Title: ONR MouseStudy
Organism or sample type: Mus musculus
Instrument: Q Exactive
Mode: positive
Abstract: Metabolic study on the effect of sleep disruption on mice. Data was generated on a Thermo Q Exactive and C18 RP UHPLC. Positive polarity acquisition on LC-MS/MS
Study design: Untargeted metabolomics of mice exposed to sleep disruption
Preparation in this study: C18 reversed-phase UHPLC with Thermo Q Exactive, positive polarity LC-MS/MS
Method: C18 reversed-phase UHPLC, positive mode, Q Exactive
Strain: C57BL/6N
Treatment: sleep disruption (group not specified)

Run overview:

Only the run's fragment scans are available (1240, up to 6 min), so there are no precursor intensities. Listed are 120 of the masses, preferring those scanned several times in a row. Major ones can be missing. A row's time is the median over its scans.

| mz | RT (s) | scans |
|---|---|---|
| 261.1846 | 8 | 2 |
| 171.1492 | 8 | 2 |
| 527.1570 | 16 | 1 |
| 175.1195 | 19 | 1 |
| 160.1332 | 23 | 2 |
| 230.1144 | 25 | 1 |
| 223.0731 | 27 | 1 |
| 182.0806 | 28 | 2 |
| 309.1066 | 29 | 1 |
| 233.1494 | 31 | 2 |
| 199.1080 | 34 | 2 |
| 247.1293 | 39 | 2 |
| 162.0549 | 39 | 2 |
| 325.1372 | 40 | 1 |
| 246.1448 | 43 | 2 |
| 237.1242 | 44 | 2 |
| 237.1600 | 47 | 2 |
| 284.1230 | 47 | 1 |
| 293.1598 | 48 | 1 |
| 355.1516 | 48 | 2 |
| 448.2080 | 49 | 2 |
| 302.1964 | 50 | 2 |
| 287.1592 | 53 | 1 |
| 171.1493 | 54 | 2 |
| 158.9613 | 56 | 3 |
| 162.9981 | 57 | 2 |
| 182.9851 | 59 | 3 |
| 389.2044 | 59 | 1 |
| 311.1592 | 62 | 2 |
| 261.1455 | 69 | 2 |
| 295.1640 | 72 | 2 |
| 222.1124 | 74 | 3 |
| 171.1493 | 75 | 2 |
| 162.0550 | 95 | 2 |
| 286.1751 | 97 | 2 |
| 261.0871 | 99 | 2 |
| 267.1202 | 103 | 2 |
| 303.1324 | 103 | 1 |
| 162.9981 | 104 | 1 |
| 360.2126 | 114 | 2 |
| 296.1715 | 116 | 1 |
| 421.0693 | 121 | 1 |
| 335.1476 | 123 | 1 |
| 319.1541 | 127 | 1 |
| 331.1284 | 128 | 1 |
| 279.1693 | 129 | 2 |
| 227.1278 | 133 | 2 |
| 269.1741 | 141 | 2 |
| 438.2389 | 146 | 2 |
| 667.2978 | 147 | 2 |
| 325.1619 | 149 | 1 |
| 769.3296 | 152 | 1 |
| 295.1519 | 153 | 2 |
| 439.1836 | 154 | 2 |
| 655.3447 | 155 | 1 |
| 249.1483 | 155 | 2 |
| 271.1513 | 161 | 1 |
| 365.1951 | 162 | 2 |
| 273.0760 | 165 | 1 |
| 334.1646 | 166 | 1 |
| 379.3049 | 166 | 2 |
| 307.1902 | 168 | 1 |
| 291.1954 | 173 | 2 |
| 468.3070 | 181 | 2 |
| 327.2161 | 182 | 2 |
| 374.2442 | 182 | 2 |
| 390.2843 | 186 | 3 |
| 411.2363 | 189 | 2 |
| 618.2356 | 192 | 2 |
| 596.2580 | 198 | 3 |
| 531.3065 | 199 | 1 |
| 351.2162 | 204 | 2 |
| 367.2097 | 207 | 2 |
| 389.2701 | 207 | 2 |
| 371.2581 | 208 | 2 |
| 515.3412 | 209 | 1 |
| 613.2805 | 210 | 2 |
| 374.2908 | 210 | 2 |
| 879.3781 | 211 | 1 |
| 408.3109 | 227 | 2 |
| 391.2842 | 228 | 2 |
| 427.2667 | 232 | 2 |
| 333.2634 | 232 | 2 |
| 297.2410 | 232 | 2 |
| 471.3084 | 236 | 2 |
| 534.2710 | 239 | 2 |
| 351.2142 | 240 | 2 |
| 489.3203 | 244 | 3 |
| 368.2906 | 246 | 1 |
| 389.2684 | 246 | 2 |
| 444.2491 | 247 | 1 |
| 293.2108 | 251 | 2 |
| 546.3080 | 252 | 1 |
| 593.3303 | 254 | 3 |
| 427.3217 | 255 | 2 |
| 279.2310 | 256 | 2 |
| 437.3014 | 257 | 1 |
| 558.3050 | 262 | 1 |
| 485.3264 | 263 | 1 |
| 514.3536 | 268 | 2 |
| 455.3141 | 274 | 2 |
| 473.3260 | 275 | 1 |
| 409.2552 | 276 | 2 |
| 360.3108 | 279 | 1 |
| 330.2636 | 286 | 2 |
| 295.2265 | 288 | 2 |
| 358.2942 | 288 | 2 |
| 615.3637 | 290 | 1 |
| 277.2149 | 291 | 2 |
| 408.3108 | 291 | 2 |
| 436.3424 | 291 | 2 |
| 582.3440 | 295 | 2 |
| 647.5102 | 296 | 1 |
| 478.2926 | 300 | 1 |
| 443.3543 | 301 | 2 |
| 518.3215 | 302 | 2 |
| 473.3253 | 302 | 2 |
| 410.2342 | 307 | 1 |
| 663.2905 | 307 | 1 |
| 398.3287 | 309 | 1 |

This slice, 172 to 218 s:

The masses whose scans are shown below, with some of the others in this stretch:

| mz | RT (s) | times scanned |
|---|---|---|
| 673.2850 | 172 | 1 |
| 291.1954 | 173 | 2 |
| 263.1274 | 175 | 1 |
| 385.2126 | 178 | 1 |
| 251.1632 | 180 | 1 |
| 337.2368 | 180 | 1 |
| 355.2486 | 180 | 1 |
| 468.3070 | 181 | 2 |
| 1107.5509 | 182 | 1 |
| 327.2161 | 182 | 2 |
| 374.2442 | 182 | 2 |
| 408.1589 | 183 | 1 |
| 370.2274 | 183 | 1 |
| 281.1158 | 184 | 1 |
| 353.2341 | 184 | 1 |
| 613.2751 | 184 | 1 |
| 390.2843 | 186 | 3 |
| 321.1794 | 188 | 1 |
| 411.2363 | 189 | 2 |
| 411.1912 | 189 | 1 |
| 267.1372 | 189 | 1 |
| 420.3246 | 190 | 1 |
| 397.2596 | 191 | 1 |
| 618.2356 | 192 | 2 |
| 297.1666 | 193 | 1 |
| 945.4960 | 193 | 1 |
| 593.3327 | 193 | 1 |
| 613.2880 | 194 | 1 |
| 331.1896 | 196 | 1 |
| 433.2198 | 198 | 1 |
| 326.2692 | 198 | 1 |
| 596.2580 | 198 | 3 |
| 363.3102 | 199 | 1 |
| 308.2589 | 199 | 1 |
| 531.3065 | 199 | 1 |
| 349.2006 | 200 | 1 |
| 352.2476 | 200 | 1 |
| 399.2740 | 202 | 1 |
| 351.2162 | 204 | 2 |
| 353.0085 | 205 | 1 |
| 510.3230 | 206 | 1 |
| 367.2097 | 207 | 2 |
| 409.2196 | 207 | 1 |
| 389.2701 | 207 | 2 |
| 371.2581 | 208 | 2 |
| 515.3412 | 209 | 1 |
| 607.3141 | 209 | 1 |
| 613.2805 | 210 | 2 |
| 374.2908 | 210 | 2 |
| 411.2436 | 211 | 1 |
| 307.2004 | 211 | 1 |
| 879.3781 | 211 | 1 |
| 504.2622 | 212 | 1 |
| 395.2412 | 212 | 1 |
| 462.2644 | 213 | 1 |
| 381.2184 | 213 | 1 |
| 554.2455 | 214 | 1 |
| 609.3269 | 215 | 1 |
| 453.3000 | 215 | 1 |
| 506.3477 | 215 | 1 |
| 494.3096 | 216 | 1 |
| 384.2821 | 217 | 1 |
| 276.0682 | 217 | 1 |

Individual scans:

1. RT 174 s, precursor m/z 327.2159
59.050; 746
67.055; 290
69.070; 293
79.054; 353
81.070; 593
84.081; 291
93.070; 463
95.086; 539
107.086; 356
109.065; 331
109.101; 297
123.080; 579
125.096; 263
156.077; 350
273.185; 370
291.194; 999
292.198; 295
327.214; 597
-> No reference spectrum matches. No confident formula. Neutral losses: 2 H2O to 291.194, 3 H2O to 273.185. Low-mass fragments fit 109.101 C8H13+, 107.086 C8H11+, 95.086 C7H11+, 93.070 C7H9+, 84.081 C5H10N+, 81.070 C6H9+, 79.054 C6H7+, 69.070 C5H9+, 67.055 C5H7+, 59.050 C3H7O+. Often a marker: 84.081 (lysine or pipecolate immonium); isomers are possible.

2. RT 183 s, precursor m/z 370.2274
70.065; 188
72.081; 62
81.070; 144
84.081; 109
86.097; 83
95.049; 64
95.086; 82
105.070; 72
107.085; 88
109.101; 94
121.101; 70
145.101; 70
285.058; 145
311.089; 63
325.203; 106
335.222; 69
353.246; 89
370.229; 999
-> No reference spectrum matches. No confident formula. Low-mass fragments fit 145.101 C11H13+, 121.101 C9H13+, 109.101 C8H13+, 107.085 C8H11+, 105.070 C8H9+, 95.086 C7H11+, 86.097 C5H12N+, 84.081 C5H10N+, 81.070 C6H9+, 72.081 C4H10N+, 70.065 C4H8N+. Often a marker: 86.097 (leucine or isoleucine immonium), 84.081 (lysine or pipecolate immonium), 70.065 (proline immonium); isomers are possible.

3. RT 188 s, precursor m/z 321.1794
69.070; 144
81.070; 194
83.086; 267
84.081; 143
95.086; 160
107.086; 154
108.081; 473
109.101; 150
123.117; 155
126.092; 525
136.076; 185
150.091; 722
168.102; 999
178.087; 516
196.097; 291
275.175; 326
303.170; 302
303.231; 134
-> Ion C17H25N2O4+, likely [M+H]+ of C17H24N2O4; structure open. This scan alone may not settle the call. Confidence 0.79.
Peak formulas, by exact mass:
- 69.070 C5H9+
- 81.070 C6H9+
- 83.086 C6H11+
- 84.081 C5H10N+
- 95.086 C7H11+
- 107.086 C8H11+
- 108.081 C7H10N+
- 109.101 C8H13+
- 123.117 C9H15+
- 126.092 C7H12NO+
- 136.076 C8H10NO+
- 150.091 C9H12NO+
- 168.102 C9H14NO2+
- 178.087 C10H12NO2+
- 196.097 C10H14NO3+
- 275.175 C16H23N2O2+ (loss of CH2O2)
- 303.170 C17H23N2O3+ (loss of H2O)

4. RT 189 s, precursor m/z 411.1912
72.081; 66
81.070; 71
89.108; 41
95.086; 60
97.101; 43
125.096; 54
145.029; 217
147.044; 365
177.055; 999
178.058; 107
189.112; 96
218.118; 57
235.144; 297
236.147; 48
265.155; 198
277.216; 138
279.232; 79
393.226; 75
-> [M+H]+ of C23H26N2O5, probably COc1cc(C=CC(=O)NCCCCNC(=O)C=Cc2ccc(O)cc2)ccc1O. Confidence 0.71. Class: Cinnamic acids and derivatives.
Chance of each structure for C23H26N2O5 [M+H]+:
- COc1cc(C=CC(=O)NCCCCNC(=O)C=Cc2ccc(O)cc2)ccc1O 71%
- Coumaroyl feruloylputrescine, COc1cc(C=CC(=O)N(CCCCN)C(=O)C=Cc2ccc(O)cc2)ccc1O 4%
- other 25%
Peak formulas, by exact mass:
- 72.081 C4H10N+
- 81.070 C6H9+
- 89.108 C4H13N2+
- 95.086 C7H11+
- 97.101 C7H13+
- 125.096 C8H13O+
- 145.029 C9H5O2+
- 147.044 C9H7O2+ coumaroyl acylium
- 177.055 C10H9O3+ feruloyl acylium
- 189.112 C9H17O4+
- 218.118 C13H16NO2+
- 235.144 C13H19N2O2+
- 265.155 C14H21N2O3+

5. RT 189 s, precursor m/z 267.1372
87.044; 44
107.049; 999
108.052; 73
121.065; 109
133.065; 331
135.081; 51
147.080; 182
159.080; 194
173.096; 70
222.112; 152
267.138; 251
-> Ion C18H19O2+, likely [M+H]+ of C18H18O2; structure open. Confidence 0.77.
Chance of each structure for C18H18O2 [M+H]+:
- 4b,5,6,10b,11,12-hexahydrochrysene-2,8-diol, Oc1ccc2c(c1)CCC1c3ccc(O)cc3CCC21 8%
- Oc1ccc2c(c1)CCC1(C2)Cc2ccc(O)cc2C1 5%
- Oc1ccc2c(c1)CC1(CC2)Cc2ccc(O)cc2C1 4%
- other 83%
Peak formulas, by exact mass:
- 87.044 C4H7O2+
- 107.049 C7H7O+
- 121.065 C8H9O+
- 133.065 C9H9O+
- 135.081 C9H11O+
- 147.080 C10H11O+
- 159.080 C11H11O+
- 173.096 C12H13O+ (loss of C6H6O)
- 267.138 C18H19O2+ (precursor)

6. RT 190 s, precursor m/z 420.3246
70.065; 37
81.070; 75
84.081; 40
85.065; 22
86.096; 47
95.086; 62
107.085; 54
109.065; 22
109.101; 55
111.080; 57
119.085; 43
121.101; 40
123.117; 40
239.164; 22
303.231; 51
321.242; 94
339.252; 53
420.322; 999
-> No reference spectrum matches. No confident formula. Low-mass fragments fit 123.117 C9H15+, 121.101 C9H13+, 119.085 C9H11+, 109.101 C8H13+, 107.085 C8H11+, 95.086 C7H11+, 86.096 C5H12N+, 84.081 C5H10N+, 81.070 C6H9+, 70.065 C4H8N+. Often a marker: 86.096 (leucine or isoleucine immonium), 84.081 (lysine or pipecolate immonium), 70.065 (proline immonium); isomers are possible.

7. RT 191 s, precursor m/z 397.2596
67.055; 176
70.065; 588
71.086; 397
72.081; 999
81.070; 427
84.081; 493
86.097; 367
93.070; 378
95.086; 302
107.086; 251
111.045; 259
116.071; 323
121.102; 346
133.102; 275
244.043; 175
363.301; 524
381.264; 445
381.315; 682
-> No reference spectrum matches. No confident formula. Low-mass fragments fit 133.102 C10H13+, 121.102 C9H13+, 116.071 C5H10NO2+, 107.086 C8H11+, 95.086 C7H11+, 93.070 C7H9+, 86.097 C5H12N+, 84.081 C5H10N+, 81.070 C6H9+, 72.081 C4H10N+, 71.086 C5H11+, 70.065 C4H8N+, 67.055 C5H7+. Often a marker: 86.097 (leucine or isoleucine immonium), 84.081 (lysine or pipecolate immonium), 70.065 (proline immonium); isomers are possible.

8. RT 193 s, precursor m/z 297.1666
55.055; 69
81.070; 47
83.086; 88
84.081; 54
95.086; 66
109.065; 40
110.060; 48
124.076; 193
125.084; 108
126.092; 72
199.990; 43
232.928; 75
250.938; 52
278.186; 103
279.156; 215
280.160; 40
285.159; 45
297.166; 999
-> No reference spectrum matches. Tentative formulas, best first: C11H25N2O7+, score 0.48. Neutral losses: H2O to 279.156. Low-mass fragments fit 95.086 C7H11+, 84.081 C5H10N+, 83.086 C6H11+, 81.070 C6H9+, 55.055 C4H7+. Often a marker: 84.081 (lysine or pipecolate immonium); isomers are possible.

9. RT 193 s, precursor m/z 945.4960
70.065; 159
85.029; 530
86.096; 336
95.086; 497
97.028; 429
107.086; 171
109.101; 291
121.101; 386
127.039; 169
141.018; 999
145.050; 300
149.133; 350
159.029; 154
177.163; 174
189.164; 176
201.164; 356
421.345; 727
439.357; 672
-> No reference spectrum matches. No confident formula. Low-mass fragments fit 149.133 C11H17+, 121.101 C9H13+, 109.101 C8H13+, 107.086 C8H11+, 95.086 C7H11+, 86.096 C5H12N+, 85.029 C4H5O2+, 70.065 C4H8N+. Often a marker: 86.096 (leucine or isoleucine immonium), 70.065 (proline immonium); isomers are possible.

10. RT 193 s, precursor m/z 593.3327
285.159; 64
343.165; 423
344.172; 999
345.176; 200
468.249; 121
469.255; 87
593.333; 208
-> Ion C33H45N4O6+, likely [M+H]+ of C33H44N4O6; structure open. Confidence 0.74. Class: Tetrapyrroles and derivatives.
Chance of each structure for C33H44N4O6 [M+H]+:
- CCC1=C(C)C(Cc2[nH]c(C=C3N=C(CC4NC(=O)C(C)C4CC)C(C)=C3CCC(=O)O)c(CCC(=O)O)c2C)NC1=O (in silico) 16%
- other 84%
Peak formulas, by exact mass:
- 285.159 C17H21N2O2+
- 343.165 C19H23N2O4+
- 344.172 C19H24N2O4+•
- 468.249 C26H34N3O5+
- 469.255 C28H37O6+
- 593.333 C33H45N4O6+ (precursor)

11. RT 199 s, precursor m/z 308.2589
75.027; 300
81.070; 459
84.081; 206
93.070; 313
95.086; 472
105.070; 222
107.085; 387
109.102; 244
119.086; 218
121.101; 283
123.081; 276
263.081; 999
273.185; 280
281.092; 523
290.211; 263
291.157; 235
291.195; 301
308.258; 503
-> The ion is C19H34NO2+. Confidence 0.99.
Peak formulas, by exact mass:
- 81.070 C6H9+
- 93.070 C7H9+
- 95.086 C7H11+
- 105.070 C8H9+
- 107.085 C8H11+
- 109.102 C8H13+
- 119.086 C9H11+
- 121.101 C9H13+
- 123.081 C8H11O+
- 308.258 C19H34NO2+ (precursor)

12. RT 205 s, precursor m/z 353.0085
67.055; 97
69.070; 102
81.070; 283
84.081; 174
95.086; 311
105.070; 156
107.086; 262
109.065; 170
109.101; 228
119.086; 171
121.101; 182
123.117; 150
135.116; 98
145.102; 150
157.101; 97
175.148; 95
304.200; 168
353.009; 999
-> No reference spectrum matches. No confident formula. Low-mass fragments fit 145.102 C11H13+, 135.116 C10H15+, 123.117 C9H15+, 121.101 C9H13+, 119.086 C9H11+, 109.101 C8H13+, 107.086 C8H11+, 105.070 C8H9+, 95.086 C7H11+, 84.081 C5H10N+, 81.070 C6H9+, 69.070 C5H9+, 67.055 C5H7+. Often a marker: 84.081 (lysine or pipecolate immonium); isomers are possible.

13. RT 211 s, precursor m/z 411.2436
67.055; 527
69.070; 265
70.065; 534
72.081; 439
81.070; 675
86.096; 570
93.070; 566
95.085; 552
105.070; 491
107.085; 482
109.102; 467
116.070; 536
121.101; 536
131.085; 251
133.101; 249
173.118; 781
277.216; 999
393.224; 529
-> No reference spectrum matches. No confident formula. Low-mass fragments fit 133.101 C10H13+, 131.085 C10H11+, 121.101 C9H13+, 116.070 C5H10NO2+, 109.102 C8H13+, 107.085 C8H11+, 105.070 C8H9+, 95.085 C7H11+, 93.070 C7H9+, 86.096 C5H12N+, 81.070 C6H9+, 72.081 C4H10N+, 70.065 C4H8N+, 69.070 C5H9+, 67.055 C5H7+. Often a marker: 86.096 (leucine or isoleucine immonium), 70.065 (proline immonium); isomers are possible.

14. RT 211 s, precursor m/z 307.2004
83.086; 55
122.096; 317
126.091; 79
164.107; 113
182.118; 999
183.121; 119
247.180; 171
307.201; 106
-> Best ion formula, uncertain: C17H27N2O3+. Confidence 0.51.
Peak formulas, by exact mass:
- 83.086 C6H11+
- 122.096 C8H12N+
- 126.091 C7H12NO+
- 164.107 C10H14NO+
- 182.118 C10H16NO2+
- 247.180 C15H23N2O+ (loss of C2H4O2)
- 307.201 C17H27N2O3+ (precursor)

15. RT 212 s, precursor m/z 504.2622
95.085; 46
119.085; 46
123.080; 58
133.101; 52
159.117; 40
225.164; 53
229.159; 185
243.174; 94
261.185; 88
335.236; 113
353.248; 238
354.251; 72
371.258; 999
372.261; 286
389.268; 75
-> The ion is C24H42NO8S+.

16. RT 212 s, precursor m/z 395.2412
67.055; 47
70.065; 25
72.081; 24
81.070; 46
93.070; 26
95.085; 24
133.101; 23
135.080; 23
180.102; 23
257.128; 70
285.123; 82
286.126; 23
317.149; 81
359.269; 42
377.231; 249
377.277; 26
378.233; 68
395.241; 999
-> Best ion formula, uncertain: C20H36NaO6+. This scan alone may not settle the call.

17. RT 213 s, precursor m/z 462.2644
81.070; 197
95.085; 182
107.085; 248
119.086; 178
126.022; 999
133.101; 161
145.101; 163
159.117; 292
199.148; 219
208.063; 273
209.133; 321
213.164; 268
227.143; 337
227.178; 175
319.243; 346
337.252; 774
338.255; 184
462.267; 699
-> Best ion formula, uncertain: C26H40NO4S+. Possibly formed in the source. Confidence 0.64.
Peak formulas, by exact mass:
- 81.070 C6H9+
- 95.085 C7H11+
- 107.085 C8H11+
- 119.086 C9H11+
- 126.022 C2H8NO3S+
- 133.101 C10H13+
- 145.101 C11H13+
- 159.117 C12H15+
- 199.148 C15H19+
- 208.063 C7H14NO4S+
- 209.133 C16H17+
- 213.164 C16H21+
- 227.143 C16H19O+
- 227.178 C17H23+
- 319.243 C24H31+
- 337.252 C24H33O+
- 462.267 C26H40NO4S+ (precursor)

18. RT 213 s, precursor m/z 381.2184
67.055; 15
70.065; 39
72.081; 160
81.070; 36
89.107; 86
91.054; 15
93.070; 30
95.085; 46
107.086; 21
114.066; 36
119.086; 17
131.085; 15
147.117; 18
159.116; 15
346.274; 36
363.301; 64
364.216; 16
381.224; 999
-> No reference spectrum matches. No confident formula. Low-mass fragments fit 147.117 C11H15+, 131.085 C10H11+, 119.086 C9H11+, 107.086 C8H11+, 95.085 C7H11+, 93.070 C7H9+, 91.054 C7H7+, 89.107 C4H13N2+, 81.070 C6H9+, 72.081 C4H10N+, 70.065 C4H8N+, 67.055 C5H7+. Often a marker: 70.065 (proline immonium); isomers are possible.

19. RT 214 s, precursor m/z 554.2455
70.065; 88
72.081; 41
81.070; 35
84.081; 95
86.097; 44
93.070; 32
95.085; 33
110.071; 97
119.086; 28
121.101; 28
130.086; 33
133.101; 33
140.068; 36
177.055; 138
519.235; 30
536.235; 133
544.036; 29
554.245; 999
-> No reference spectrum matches. Tentative formulas, best first: C27H37N3NaO8+, score 0.17. Neutral losses: H2O to 536.235. Low-mass fragments fit 133.101 C10H13+, 121.101 C9H13+, 119.086 C9H11+, 95.085 C7H11+, 93.070 C7H9+, 86.097 C5H12N+, 84.081 C5H10N+, 81.070 C6H9+, 72.081 C4H10N+, 70.065 C4H8N+. Often a marker: 86.097 (leucine or isoleucine immonium), 84.081 (lysine or pipecolate immonium), 70.065 (proline immonium); isomers are possible.

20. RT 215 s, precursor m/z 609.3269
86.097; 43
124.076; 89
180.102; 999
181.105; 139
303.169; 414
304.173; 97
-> Best ion formula, uncertain: C33H45N4O7+. Confidence 0.87. Class: Tetrapyrroles and derivatives.
Peak formulas, by exact mass:
- 86.097 C5H12N+
- 124.076 C7H10NO+
- 180.102 C10H14NO2+
- 303.169 C17H23N2O3+

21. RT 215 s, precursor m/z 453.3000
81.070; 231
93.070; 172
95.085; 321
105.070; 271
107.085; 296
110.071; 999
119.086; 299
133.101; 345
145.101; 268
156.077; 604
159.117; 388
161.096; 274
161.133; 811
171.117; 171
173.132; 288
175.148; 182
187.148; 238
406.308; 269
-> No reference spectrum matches. No confident formula. Low-mass fragments fit 173.132 C13H17+, 171.117 C13H15+, 161.133 C12H17+, 159.117 C12H15+, 145.101 C11H13+, 133.101 C10H13+, 119.086 C9H11+, 107.085 C8H11+, 105.070 C8H9+, 95.085 C7H11+, 93.070 C7H9+, 81.070 C6H9+.

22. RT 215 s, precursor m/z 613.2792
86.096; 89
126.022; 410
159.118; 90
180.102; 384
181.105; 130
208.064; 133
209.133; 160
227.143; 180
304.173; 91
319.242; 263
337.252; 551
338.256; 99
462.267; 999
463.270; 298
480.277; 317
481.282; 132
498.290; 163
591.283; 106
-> [M+NH4]+ of C26H45NO10S2; a weak lead is 3-Sulfocholyltaurine, CC(CCC(=O)NCCS(=O)(=O)O)C1CCC2C3C(O)CC4CC(OS(=O)(=O)O)CCC4(C)C3CC(O)C12C or something close to it. Confidence 0.52. Class: Steroids and steroid derivatives.
Chance of each structure for C26H45NO10S2 [M+NH4]+:
- 3-Sulfocholyltaurine, CC(CCC(=O)NCCS(=O)(=O)O)C1CCC2C3C(O)CC4CC(OS(=O)(=O)O)CCC4(C)C3CC(O)C12C 28%
- CC(CCC(=O)NCCS(=O)(=O)O)C1CCC2C3C(OS(=O)(=O)O)CC4CC(O)CCC4(C)C3CC(O)C12C 14%
- CC(CCC(=O)NCCS(=O)(=O)O)C1CCC2C3C(O)CC4CC(O)CCC4(C)C3CC(OS(=O)(=O)O)C12C (in silico) 3%
- other 55%
Peak formulas, by exact mass:
- 86.096 C5H12N+
- 126.022 C2H8NO3S+
- 159.118 C12H15+
- 180.102 C10H14NO2+
- 208.064 C7H14NO4S+
- 227.143 C16H19O+
- 498.290 C23H48NO6S2+

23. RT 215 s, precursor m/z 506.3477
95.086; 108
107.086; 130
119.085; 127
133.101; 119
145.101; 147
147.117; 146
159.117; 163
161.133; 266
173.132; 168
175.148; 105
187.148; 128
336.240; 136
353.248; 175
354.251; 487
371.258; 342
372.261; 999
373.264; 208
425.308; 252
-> Ion C29H48NO6+, likely [M+NH4]+ of C29H44O6; structure open. This scan alone may not settle the call. Confidence 0.80.
Peak formulas, by exact mass:
- 95.086 C7H11+
- 107.086 C8H11+
- 119.085 C9H11+
- 133.101 C10H13+
- 145.101 C11H13+
- 147.117 C11H15+
- 159.117 C12H15+
- 161.133 C12H17+
- 173.132 C13H17+
- 175.148 C13H19+
- 187.148 C14H19+
- 336.240 C16H34NO6+
- 371.258 C24H35O3+

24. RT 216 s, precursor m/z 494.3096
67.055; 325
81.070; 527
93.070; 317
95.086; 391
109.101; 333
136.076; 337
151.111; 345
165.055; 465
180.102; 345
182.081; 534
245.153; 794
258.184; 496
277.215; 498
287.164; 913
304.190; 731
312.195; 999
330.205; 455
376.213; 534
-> Ion C27H44NO7+, likely [M+H]+ of C27H43NO7; structure open. This scan alone may not settle the call. Confidence 0.82.
Peak formulas, by exact mass:
- 67.055 C5H7+
- 81.070 C6H9+
- 93.070 C7H9+
- 95.086 C7H11+
- 109.101 C8H13+
- 136.076 C8H10NO+
- 151.111 C10H15O+
- 165.055 C9H9O3+
- 180.102 C10H14NO2+
- 182.081 C9H12NO3+
- 245.153 C16H21O2+
- 258.184 C17H24NO+
- 277.215 C18H29O2+
- 287.164 C18H23O3+
- 304.190 C18H26NO3+
- 312.195 C17H28O5+•
- 330.205 C20H28NO3+
- 376.213 C21H30NO5+

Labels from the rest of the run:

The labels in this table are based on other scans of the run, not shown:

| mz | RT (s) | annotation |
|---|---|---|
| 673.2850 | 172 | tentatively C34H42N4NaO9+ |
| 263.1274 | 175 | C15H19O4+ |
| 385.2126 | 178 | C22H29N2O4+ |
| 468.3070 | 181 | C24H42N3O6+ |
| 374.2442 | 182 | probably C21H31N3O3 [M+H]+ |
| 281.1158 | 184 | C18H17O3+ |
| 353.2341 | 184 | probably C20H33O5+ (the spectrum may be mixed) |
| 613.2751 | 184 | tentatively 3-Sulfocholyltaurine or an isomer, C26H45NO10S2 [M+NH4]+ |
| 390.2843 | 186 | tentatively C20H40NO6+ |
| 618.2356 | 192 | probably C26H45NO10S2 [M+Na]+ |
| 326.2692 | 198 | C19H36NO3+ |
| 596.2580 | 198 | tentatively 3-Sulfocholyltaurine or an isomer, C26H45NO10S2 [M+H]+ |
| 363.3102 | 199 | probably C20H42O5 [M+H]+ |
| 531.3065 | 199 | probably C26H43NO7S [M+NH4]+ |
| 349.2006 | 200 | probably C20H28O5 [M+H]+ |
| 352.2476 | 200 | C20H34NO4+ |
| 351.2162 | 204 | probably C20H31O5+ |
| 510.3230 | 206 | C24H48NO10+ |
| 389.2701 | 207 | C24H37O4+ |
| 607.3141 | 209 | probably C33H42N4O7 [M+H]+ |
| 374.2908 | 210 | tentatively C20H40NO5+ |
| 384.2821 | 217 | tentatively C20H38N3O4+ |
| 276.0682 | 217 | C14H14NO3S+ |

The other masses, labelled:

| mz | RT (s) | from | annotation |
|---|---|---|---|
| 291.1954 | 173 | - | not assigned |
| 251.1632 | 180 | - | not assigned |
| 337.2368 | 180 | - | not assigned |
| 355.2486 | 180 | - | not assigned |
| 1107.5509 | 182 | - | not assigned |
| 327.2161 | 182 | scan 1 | not assigned |
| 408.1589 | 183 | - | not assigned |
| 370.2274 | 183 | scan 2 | not assigned |
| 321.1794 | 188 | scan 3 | probably C17H24N2O4 [M+H]+ |
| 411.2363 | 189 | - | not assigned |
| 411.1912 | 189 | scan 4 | likely COc1cc(C=CC(=O)NCCCCNC(=O)C=Cc2ccc(O)cc2)ccc1O, C23H26N2O5 [M+H]+ |
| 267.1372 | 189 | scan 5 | probably C18H18O2 [M+H]+ |
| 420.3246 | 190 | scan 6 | not assigned |
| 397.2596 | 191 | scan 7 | not assigned |
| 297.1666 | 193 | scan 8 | not assigned |
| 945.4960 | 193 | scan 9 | not assigned |
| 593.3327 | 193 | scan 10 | probably C33H44N4O6 [M+H]+ |
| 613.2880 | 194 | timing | probably [M+NH4]+ of the molecule that gives 596.2580 (tentatively 3-Sulfocholyltaurine or an isomer) |
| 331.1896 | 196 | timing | probably [M+H-H2O]+ of the molecule that gives 349.2006 (C20H28O5) |
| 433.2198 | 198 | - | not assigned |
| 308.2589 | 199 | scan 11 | C19H34NO2+ |
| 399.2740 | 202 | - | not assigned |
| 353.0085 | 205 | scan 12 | not assigned |
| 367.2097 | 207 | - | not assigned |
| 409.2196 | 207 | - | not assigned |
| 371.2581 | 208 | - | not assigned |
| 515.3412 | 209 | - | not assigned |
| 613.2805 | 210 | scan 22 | tentatively 3-Sulfocholyltaurine or an isomer, C26H45NO10S2 [M+NH4]+ |
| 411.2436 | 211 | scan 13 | not assigned |
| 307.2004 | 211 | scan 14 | tentatively C17H27N2O3+ |
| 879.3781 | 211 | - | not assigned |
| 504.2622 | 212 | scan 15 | probably C24H42NO8S+ |
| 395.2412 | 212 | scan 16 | tentatively C20H36NaO6+ |
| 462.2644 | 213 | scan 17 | tentatively C26H40NO4S+ |
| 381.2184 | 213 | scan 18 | not assigned |
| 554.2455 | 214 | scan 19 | not assigned |
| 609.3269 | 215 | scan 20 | tentatively C33H45N4O7+ |
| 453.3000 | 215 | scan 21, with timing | probably [M+H-2H2O]+ of the molecule that gives 506.3477 (C29H44O6) |
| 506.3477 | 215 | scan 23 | probably C29H44O6 [M+NH4]+ |
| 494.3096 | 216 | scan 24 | probably C27H43NO7 [M+H]+ |

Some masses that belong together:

- At 198 s, 2 masses probably come from one molecule, tentatively 3-Sulfocholyltaurine or an isomer (C26H45NO10S2): 596.2580 [M+H]+ and 613.2880 [M+NH4]+.
- At 200 s, 2 masses probably come from one molecule, C20H28O5: 349.2006 [M+H]+ and 331.1896 [M+H-H2O]+.
- At 215 s, 2 masses probably come from one molecule, C29H44O6: 506.3477 [M+NH4]+ and 453.3000 [M+H-2H2O]+.